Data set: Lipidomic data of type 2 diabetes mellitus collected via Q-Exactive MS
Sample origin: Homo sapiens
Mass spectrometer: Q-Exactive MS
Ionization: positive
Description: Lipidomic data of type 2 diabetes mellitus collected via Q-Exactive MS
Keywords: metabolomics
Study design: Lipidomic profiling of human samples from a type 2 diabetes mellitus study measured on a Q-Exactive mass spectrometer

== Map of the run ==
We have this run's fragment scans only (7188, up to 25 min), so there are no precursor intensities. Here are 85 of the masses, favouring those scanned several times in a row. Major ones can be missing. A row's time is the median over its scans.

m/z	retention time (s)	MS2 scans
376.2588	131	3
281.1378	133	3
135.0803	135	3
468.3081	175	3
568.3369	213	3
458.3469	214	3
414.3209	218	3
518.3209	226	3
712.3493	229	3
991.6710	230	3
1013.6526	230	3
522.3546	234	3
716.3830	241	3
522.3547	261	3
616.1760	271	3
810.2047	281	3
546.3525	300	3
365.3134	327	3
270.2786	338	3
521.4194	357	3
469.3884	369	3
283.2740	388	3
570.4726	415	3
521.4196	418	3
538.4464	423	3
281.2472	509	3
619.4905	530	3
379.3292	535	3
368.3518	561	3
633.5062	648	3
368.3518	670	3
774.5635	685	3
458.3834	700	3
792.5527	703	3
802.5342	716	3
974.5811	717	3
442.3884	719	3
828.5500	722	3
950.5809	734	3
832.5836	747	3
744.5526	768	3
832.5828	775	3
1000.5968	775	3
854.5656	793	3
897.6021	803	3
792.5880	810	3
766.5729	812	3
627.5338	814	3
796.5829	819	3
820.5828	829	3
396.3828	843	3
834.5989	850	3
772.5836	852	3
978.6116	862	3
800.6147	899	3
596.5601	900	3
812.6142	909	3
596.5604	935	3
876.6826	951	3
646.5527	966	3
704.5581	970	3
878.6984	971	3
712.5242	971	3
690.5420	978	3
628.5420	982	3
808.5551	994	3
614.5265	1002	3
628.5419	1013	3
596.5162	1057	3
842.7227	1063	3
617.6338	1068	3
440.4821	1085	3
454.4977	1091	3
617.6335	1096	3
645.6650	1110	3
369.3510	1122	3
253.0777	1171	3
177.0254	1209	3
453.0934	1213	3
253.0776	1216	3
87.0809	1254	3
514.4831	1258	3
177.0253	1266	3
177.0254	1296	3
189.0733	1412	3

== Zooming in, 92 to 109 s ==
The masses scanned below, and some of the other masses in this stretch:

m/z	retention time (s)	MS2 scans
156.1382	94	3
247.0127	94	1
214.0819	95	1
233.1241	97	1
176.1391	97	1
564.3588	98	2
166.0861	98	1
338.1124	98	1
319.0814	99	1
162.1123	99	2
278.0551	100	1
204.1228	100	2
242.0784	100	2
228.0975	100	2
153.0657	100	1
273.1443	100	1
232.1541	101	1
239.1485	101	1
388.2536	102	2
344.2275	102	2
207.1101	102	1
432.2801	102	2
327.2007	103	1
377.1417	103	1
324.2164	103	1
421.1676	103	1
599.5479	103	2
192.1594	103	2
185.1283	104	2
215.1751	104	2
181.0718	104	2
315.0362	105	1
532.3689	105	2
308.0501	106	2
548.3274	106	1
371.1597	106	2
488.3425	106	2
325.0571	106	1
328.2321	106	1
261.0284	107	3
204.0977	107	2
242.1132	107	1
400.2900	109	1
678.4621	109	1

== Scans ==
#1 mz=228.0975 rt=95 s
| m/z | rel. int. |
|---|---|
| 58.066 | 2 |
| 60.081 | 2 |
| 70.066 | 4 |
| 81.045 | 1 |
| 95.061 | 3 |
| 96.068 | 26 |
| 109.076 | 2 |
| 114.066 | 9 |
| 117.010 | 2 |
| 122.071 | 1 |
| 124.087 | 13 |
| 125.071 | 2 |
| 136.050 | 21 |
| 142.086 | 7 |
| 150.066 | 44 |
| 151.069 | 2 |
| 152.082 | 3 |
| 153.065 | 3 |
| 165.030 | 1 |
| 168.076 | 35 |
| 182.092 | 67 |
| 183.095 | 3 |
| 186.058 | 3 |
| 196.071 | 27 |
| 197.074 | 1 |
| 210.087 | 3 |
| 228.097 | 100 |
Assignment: [M+H]+ of C9H13N3O4, probably COC(=O)NC(Cc1cncn1C)C(=O)O. Likely class: Carboxylic acids and derivatives.
Fragment ions: 228.097 C9H14N3O4+ precursor; 210.087 C9H12N3O3+ (H2O lost); 196.071 C8H10N3O3+ (CH4O lost); 182.092 C8H12N3O2+ (CH2O2 lost); 168.076 C7H10N3O2+ from *NC(Cc1cncn1C)C(=O)O; 150.066 C7H8N3O+ (C2H6O3 lost); 142.086 C7H12NO2+ (C2H2N2O2 lost); 136.050 C6H6N3O+ (C3H8O3 lost); 124.087 C6H10N3+; 114.066 C4H8N3O+; 95.061 C5H7N2+ from *Cc1cncn1C; 70.066 C4H8N+
Chance of each structure for C9H13N3O4 [M+H]+: COC(=O)NC(Cc1cncn1C)C(=O)O 75%; not listed 25%

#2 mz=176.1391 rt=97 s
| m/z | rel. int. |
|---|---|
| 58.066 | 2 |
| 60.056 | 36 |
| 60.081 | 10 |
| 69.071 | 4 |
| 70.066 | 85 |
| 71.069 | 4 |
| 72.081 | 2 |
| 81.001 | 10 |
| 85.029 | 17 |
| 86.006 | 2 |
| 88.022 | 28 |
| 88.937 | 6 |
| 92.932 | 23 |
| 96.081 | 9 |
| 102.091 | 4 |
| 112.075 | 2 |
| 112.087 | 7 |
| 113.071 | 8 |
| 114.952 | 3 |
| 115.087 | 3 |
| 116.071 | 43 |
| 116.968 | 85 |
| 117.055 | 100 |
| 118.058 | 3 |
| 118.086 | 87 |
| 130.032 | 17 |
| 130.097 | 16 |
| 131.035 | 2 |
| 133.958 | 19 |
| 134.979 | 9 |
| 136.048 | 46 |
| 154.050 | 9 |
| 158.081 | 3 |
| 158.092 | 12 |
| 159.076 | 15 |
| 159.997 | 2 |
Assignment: Best ion formula, uncertain: C7H18N3O2+. The call may need more than this one scan.

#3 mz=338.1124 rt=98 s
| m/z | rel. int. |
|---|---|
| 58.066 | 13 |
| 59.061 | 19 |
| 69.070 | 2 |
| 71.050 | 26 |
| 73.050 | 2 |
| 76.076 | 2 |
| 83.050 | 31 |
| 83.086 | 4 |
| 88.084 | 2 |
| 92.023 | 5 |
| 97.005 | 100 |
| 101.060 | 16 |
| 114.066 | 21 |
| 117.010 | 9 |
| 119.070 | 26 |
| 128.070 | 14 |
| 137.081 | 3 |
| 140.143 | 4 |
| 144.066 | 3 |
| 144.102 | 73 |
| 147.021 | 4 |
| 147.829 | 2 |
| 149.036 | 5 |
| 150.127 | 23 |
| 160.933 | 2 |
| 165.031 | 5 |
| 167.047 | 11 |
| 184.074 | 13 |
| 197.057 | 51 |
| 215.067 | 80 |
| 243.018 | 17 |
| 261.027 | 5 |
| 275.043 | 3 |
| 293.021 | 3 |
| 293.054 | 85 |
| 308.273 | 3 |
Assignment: Mass differences fit C2H7N to 293.054. Small ions: 144.102 C7H14NO2+, 119.070 C5H11O3+, 114.066 C4H8N3O+, 101.060 C5H9O2+, 83.050 C5H7O+, 71.050 C4H7O+.

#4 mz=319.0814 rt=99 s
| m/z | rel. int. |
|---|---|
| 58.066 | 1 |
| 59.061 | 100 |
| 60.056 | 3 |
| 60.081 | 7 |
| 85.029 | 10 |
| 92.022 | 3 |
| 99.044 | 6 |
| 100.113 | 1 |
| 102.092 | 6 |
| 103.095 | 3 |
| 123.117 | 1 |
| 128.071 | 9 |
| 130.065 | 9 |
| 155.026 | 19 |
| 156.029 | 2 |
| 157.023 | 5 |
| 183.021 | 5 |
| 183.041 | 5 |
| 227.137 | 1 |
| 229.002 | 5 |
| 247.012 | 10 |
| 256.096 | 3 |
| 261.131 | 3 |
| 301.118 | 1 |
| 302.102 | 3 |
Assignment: Small ions: 130.065 C9H8N+, 128.071 C6H10NO2+, 102.092 C5H12NO+, 99.044 C5H7O2+, 85.029 C4H5O2+.

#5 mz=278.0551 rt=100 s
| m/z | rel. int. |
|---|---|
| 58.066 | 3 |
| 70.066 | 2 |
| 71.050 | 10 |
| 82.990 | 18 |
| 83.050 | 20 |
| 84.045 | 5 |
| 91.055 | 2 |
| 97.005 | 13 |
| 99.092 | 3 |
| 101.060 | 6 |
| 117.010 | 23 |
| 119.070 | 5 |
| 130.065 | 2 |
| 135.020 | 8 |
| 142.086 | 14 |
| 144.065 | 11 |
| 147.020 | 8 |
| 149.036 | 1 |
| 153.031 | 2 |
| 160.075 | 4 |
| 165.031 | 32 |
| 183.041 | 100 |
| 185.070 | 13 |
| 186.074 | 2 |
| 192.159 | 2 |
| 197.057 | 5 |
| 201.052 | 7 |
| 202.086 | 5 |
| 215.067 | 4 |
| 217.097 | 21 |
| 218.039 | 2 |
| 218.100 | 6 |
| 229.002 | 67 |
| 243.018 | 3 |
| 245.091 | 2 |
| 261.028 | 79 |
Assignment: Best ion formula, uncertain: C6H18NO7P2+.

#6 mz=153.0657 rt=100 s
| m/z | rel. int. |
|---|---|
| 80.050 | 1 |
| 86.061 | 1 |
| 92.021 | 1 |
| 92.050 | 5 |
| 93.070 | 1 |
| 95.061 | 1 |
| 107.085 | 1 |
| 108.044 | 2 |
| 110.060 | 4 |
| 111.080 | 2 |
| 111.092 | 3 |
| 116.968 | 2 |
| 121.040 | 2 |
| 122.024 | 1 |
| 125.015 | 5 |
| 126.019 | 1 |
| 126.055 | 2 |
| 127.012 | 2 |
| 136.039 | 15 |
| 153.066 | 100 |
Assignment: Ion C7H9N2O2+, likely [M+H]+ of C7H8N2O2; structure open.
Fragment ions: 153.066 C7H9N2O2+ precursor; 136.039 C7H6NO2+ (NH3 lost); 126.055 C6H8NO2+ (HCN lost); 121.040 C6H5N2O+ (CH4O lost); 110.060 C6H8NO+ (HNCO lost); 108.044 C6H6NO+ (CH3NO lost); 95.061 C5H7N2+ (C2H2O2 lost); 92.050 C6H6N+ (CH3NO2 lost); 86.061 C4H8NO+ (C3HNO lost); 80.050 C5H6N+ (C2H3NO2 lost)
Chance of each structure for C7H8N2O2 [M+H]+: N1-Methyl-4-pyridone-3-carboxamide, Cn1ccc(=O)c(C(N)=O)c1 23%; not listed 77%

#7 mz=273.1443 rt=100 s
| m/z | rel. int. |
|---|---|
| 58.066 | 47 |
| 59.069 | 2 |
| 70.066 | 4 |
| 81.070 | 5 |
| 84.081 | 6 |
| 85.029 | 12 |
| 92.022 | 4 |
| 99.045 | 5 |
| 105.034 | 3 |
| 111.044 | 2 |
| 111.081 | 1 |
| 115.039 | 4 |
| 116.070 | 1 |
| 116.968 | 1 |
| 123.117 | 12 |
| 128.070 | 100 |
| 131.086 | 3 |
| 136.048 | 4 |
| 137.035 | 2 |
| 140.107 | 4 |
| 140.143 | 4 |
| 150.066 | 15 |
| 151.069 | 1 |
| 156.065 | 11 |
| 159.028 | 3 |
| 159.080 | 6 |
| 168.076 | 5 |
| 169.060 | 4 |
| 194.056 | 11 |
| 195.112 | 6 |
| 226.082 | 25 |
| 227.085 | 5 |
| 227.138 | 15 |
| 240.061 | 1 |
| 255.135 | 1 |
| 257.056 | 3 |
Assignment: Ion C12H21N2O5+, likely [M+H]+ of C12H20N2O5; structure open. Likely class: Carboxylic acids and derivatives.
Fragment ions: 195.112 C10H15N2O2+ (C2H6O3 lost); 159.080 C11H11O+; 156.065 C7H10NO3+; 140.143 C9H18N+; 140.107 C8H14NO+; 128.070 C6H10NO2+; 123.117 C9H15+; 99.045 C5H7O2+; 85.029 C4H5O2+; 84.081 C5H10N+; 81.070 C6H9+; 58.066 C3H8N+

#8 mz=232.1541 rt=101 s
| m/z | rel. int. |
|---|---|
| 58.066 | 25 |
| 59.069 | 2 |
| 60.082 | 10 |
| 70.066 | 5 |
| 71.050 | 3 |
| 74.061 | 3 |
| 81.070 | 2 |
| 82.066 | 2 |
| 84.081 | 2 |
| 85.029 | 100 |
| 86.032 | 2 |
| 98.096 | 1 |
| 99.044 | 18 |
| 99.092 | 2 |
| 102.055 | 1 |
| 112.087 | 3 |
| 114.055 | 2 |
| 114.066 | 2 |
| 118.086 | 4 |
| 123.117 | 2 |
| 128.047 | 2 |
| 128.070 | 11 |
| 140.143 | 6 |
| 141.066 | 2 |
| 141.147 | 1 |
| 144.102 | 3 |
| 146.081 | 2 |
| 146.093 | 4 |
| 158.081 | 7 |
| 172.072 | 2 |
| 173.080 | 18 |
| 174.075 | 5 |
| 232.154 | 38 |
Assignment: CAR 4:0, C11H21NO4, [M+H]+; acylcarnitine by its class-specific fragments.
Fragment ions: 232.154 C11H22NO4+ precursor; 173.080 C8H13O4+ (C3H9N lost); 158.081 C7H12NO3+ (C4H10O lost); 140.143 C9H18N+ (C2H4O4 lost); 128.070 C6H10NO2+; 99.044 C5H7O2+; 85.029 C4H5O2+; 70.066 C4H8N+; 60.082 C3H10N+; 58.066 C3H8N+

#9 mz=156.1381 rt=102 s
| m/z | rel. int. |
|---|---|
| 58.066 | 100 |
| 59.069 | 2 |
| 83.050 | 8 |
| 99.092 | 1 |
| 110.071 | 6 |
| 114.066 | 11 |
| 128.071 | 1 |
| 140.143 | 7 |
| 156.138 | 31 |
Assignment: Ion formula C9H18NO+; adduct and structure open. Likely class: Piperidines. Possibly formed in the source.
Fragment ions: 156.138 C9H18NO+ precursor; 83.050 C5H7O+ (C4H11N lost); 58.066 C3H8N+ (C6H10O lost)

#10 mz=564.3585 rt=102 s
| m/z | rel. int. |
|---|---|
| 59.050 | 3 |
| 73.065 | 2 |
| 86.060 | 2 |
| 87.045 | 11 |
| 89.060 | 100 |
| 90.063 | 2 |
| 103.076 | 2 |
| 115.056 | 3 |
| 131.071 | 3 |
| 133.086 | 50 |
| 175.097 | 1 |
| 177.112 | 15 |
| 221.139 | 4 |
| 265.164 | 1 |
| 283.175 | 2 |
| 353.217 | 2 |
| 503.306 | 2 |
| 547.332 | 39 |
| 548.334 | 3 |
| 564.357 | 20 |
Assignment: Neutral formula C24H50O13 ([M+NH4]+); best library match dodecaethylene glycol, SMILES OCCOCCOCCOCCOCCOCCOCCOCCOCCOCCOCCOCCO. No standard was run, so an isomer is possible. Compound class: Organic oxygen compounds > Organooxygen compounds.
Fragment ions: 564.357 C24H54NO13+ precursor; 547.332 C24H51O13+ (NH3 lost); 503.306 C22H47O12+ from *OCCOCCOCCOCCOCCOCCOCCOCCOCCOCCOCCO; 265.164 C12H25O6+ from *CCOCCOCCOCCOCCOCCO; 221.139 C10H21O5+ from *CCOCCOCCOCCOCCO; 177.112 C8H17O4+ from *CCOCCOCCOCCO; 175.097 C8H15O4+; 133.086 C6H13O3+ from *CCOCCOCCO; 131.071 C6H11O3+; 89.060 C4H9O2+ from *CCOCCO; 87.045 C4H7O2+; 73.065 C4H9O+

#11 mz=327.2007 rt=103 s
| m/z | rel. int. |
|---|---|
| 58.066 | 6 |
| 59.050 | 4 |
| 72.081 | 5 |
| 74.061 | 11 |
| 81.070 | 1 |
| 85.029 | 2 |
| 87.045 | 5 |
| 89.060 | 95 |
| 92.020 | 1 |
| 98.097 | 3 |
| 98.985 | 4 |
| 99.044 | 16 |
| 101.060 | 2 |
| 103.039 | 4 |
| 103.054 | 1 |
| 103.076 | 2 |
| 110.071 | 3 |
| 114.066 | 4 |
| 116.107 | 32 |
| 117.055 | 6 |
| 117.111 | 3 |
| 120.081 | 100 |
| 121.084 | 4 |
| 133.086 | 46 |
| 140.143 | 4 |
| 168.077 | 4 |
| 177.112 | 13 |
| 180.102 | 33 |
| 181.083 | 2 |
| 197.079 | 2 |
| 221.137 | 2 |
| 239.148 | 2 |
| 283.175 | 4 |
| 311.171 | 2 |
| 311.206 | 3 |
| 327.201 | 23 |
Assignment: Small ions: 133.086 C6H13O3+, 120.081 C8H10N+, 117.055 C5H9O3+, 116.107 C6H14NO+, 99.044 C5H7O2+, 89.060 C4H9O2+, 87.045 C4H7O2+, 74.061 C3H8NO+, 72.081 C4H10N+.

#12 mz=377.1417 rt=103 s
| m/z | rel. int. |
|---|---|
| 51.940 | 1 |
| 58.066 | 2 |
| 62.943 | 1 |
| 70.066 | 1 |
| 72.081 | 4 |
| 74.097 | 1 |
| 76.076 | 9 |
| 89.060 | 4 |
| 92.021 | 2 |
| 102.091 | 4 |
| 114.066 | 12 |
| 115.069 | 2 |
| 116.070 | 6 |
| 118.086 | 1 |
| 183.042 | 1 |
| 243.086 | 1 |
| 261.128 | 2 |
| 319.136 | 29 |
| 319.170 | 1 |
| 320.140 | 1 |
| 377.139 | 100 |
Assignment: Small ions: 118.086 C5H12NO2+, 116.070 C5H10NO2+, 114.066 C4H8N3O+, 102.091 C5H12NO+, 89.060 C4H9O2+, 76.076 C3H10NO+, 72.081 C4H10N+, 58.066 C3H8N+.

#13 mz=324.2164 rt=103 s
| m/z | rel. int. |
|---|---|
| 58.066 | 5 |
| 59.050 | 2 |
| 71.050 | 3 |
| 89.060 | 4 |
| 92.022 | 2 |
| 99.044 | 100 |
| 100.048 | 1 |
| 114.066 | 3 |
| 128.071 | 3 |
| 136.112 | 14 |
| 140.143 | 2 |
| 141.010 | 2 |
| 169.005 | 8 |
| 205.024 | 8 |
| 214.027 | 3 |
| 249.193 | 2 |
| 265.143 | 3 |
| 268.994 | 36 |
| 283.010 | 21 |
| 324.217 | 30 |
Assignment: Ion formula C18H30NO4+; adduct and structure open. This scan alone may not settle the call.
Fragment ions: 324.217 C18H30NO4+ precursor; 136.112 C9H14N+; 99.044 C5H7O2+; 58.066 C3H8N+

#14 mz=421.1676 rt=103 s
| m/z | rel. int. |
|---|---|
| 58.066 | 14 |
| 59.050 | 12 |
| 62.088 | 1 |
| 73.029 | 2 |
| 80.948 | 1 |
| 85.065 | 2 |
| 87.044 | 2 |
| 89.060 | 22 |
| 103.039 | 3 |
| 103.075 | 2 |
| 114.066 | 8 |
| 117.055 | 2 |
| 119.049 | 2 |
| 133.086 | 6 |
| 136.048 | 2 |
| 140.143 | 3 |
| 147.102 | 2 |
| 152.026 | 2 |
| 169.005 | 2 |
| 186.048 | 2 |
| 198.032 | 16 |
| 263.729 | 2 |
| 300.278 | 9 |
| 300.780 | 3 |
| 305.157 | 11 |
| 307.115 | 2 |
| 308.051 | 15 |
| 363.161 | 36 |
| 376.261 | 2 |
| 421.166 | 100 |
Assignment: Small ions: 147.102 C7H15O3+, 133.086 C6H13O3+, 114.066 C4H8N3O+, 103.075 C5H11O2+, 103.039 C4H7O3+, 89.060 C4H9O2+, 87.044 C4H7O2+, 85.065 C5H9O+, 73.029 C3H5O2+.

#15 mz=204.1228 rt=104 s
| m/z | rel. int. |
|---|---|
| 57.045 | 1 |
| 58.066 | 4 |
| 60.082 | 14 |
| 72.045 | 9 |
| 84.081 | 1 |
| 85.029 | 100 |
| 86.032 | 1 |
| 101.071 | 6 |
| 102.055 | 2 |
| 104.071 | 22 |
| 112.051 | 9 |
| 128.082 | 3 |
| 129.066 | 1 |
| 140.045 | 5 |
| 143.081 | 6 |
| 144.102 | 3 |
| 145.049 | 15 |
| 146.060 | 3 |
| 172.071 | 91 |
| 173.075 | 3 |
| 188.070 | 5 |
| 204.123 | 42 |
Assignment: Tentatively Acetylcarnitine, CC(=O)OC(CC(=O)O)C[N+](C)(C)C or a related isomer (C9H18NO4, [M]+).
Fragment ions: 204.123 C9H18NO4+ precursor; 145.049 C6H9O4+ (C3H9N lost); 104.071 C4H10NO2+; 85.029 C4H5O2+; 72.045 C3H6NO+; 60.082 C3H10N+

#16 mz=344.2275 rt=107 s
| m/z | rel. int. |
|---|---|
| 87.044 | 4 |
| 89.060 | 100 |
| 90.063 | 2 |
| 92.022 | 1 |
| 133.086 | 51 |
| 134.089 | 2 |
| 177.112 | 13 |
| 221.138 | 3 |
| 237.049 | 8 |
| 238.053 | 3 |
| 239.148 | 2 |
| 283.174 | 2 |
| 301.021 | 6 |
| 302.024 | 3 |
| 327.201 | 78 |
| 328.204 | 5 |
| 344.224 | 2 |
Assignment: [M+NH4]+ of C14H30O8: heptaethylene glycol, OCCOCCOCCOCCOCCOCCOCCO. Likely class: Organooxygen compounds.
Fragment ions: 177.112 C8H17O4+ from *CCOCCOCCOCCO; 133.086 C6H13O3+ from *CCOCCOCCO; 89.060 C4H9O2+ from *CCOCCO
Chance of each structure for C14H30O8 [M+NH4]+: heptaethylene glycol, OCCOCCOCCOCCOCCOCCOCCO 95%; not listed 5%

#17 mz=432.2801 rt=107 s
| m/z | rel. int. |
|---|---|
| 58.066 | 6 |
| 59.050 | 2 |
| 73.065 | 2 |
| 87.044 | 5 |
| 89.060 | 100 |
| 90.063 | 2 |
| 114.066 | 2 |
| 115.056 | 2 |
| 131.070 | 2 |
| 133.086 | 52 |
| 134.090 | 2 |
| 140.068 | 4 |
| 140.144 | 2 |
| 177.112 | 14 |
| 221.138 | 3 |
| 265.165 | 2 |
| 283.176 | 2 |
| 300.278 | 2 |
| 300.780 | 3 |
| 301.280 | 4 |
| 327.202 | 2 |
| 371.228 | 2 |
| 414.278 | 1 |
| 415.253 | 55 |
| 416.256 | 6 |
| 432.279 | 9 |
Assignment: Tentatively Nonaethylene glycol, OCCOCCOCCOCCOCCOCCOCCOCCOCCO (C18H38O10, [M+NH4]+). Likely class: Organooxygen compounds.
Fragment ions: 432.279 C18H42NO10+ precursor; 177.112 C8H17O4+; 133.086 C6H13O3+; 89.060 C4H9O2+; 87.044 C4H7O2+
Chance of each structure for C18H38O10 [M+NH4]+: Nonaethylene glycol, OCCOCCOCCOCCOCCOCCOCCOCCOCCO 69%; not listed 31%

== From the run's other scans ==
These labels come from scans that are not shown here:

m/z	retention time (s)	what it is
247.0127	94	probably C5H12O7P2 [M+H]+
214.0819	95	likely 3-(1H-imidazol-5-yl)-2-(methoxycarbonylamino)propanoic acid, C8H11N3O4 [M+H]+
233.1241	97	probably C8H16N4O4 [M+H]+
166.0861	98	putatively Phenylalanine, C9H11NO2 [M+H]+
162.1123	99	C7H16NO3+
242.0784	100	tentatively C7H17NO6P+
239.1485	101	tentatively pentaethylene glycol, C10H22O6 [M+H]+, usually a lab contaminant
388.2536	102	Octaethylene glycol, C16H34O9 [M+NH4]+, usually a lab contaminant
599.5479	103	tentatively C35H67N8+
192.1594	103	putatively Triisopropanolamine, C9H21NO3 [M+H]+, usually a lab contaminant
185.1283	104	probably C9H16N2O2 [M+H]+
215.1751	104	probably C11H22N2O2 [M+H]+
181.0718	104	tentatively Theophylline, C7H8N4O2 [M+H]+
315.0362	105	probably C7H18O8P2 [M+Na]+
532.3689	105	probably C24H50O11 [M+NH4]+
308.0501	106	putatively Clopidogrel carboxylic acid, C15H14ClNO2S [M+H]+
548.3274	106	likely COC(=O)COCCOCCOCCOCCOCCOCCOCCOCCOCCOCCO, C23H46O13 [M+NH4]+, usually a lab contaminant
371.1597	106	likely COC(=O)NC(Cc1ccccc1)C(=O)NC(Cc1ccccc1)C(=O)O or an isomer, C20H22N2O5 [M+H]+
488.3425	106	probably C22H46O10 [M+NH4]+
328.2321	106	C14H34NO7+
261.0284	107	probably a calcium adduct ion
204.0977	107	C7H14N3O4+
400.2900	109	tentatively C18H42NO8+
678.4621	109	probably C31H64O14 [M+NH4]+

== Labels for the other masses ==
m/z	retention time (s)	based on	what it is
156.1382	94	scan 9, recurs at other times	C9H18NO+ (perhaps background, or a peak's tail)
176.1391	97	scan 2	tentatively C7H18N3O2+
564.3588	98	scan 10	putatively dodecaethylene glycol, C24H50O13 [M+NH4]+, usually a lab contaminant
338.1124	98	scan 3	unlabelled
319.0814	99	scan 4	unlabelled
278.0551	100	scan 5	tentatively C6H18NO7P2+
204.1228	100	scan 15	tentatively Acetylcarnitine or an isomer, C9H18NO4 [M]+
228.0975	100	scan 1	likely COC(=O)NC(Cc1cncn1C)C(=O)O, C9H13N3O4 [M+H]+
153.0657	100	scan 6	probably C7H8N2O2 [M+H]+
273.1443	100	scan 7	probably C12H20N2O5 [M+H]+
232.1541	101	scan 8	CAR 4:0, C11H21NO4 [M+H]+
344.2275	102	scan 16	heptaethylene glycol, C14H30O8 [M+NH4]+, usually a lab contaminant
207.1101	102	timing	probably [M+Na]+ of the molecule that gives 185.1283 (C9H16N2O2)
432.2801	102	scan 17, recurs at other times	tentatively Nonaethylene glycol, C18H38O10 [M+NH4]+, usually a lab contaminant (perhaps background, or a peak's tail)
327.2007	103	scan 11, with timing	probably [M+H]+ of the molecule that gives 344.2275 (heptaethylene glycol), usually a lab contaminant
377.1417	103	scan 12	unlabelled
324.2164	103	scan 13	probably C18H30NO4+
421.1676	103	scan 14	unlabelled
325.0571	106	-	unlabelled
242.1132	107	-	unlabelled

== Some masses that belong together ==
- At 102 s, 2 masses probably come from one molecule, heptaethylene glycol (C14H30O8), usually a lab contaminant: 344.2275 [M+NH4]+ and 327.2007 [M+H]+.
- At 104 s, 2 masses probably come from one molecule, C9H16N2O2: 185.1283 [M+H]+ and 207.1101 [M+Na]+.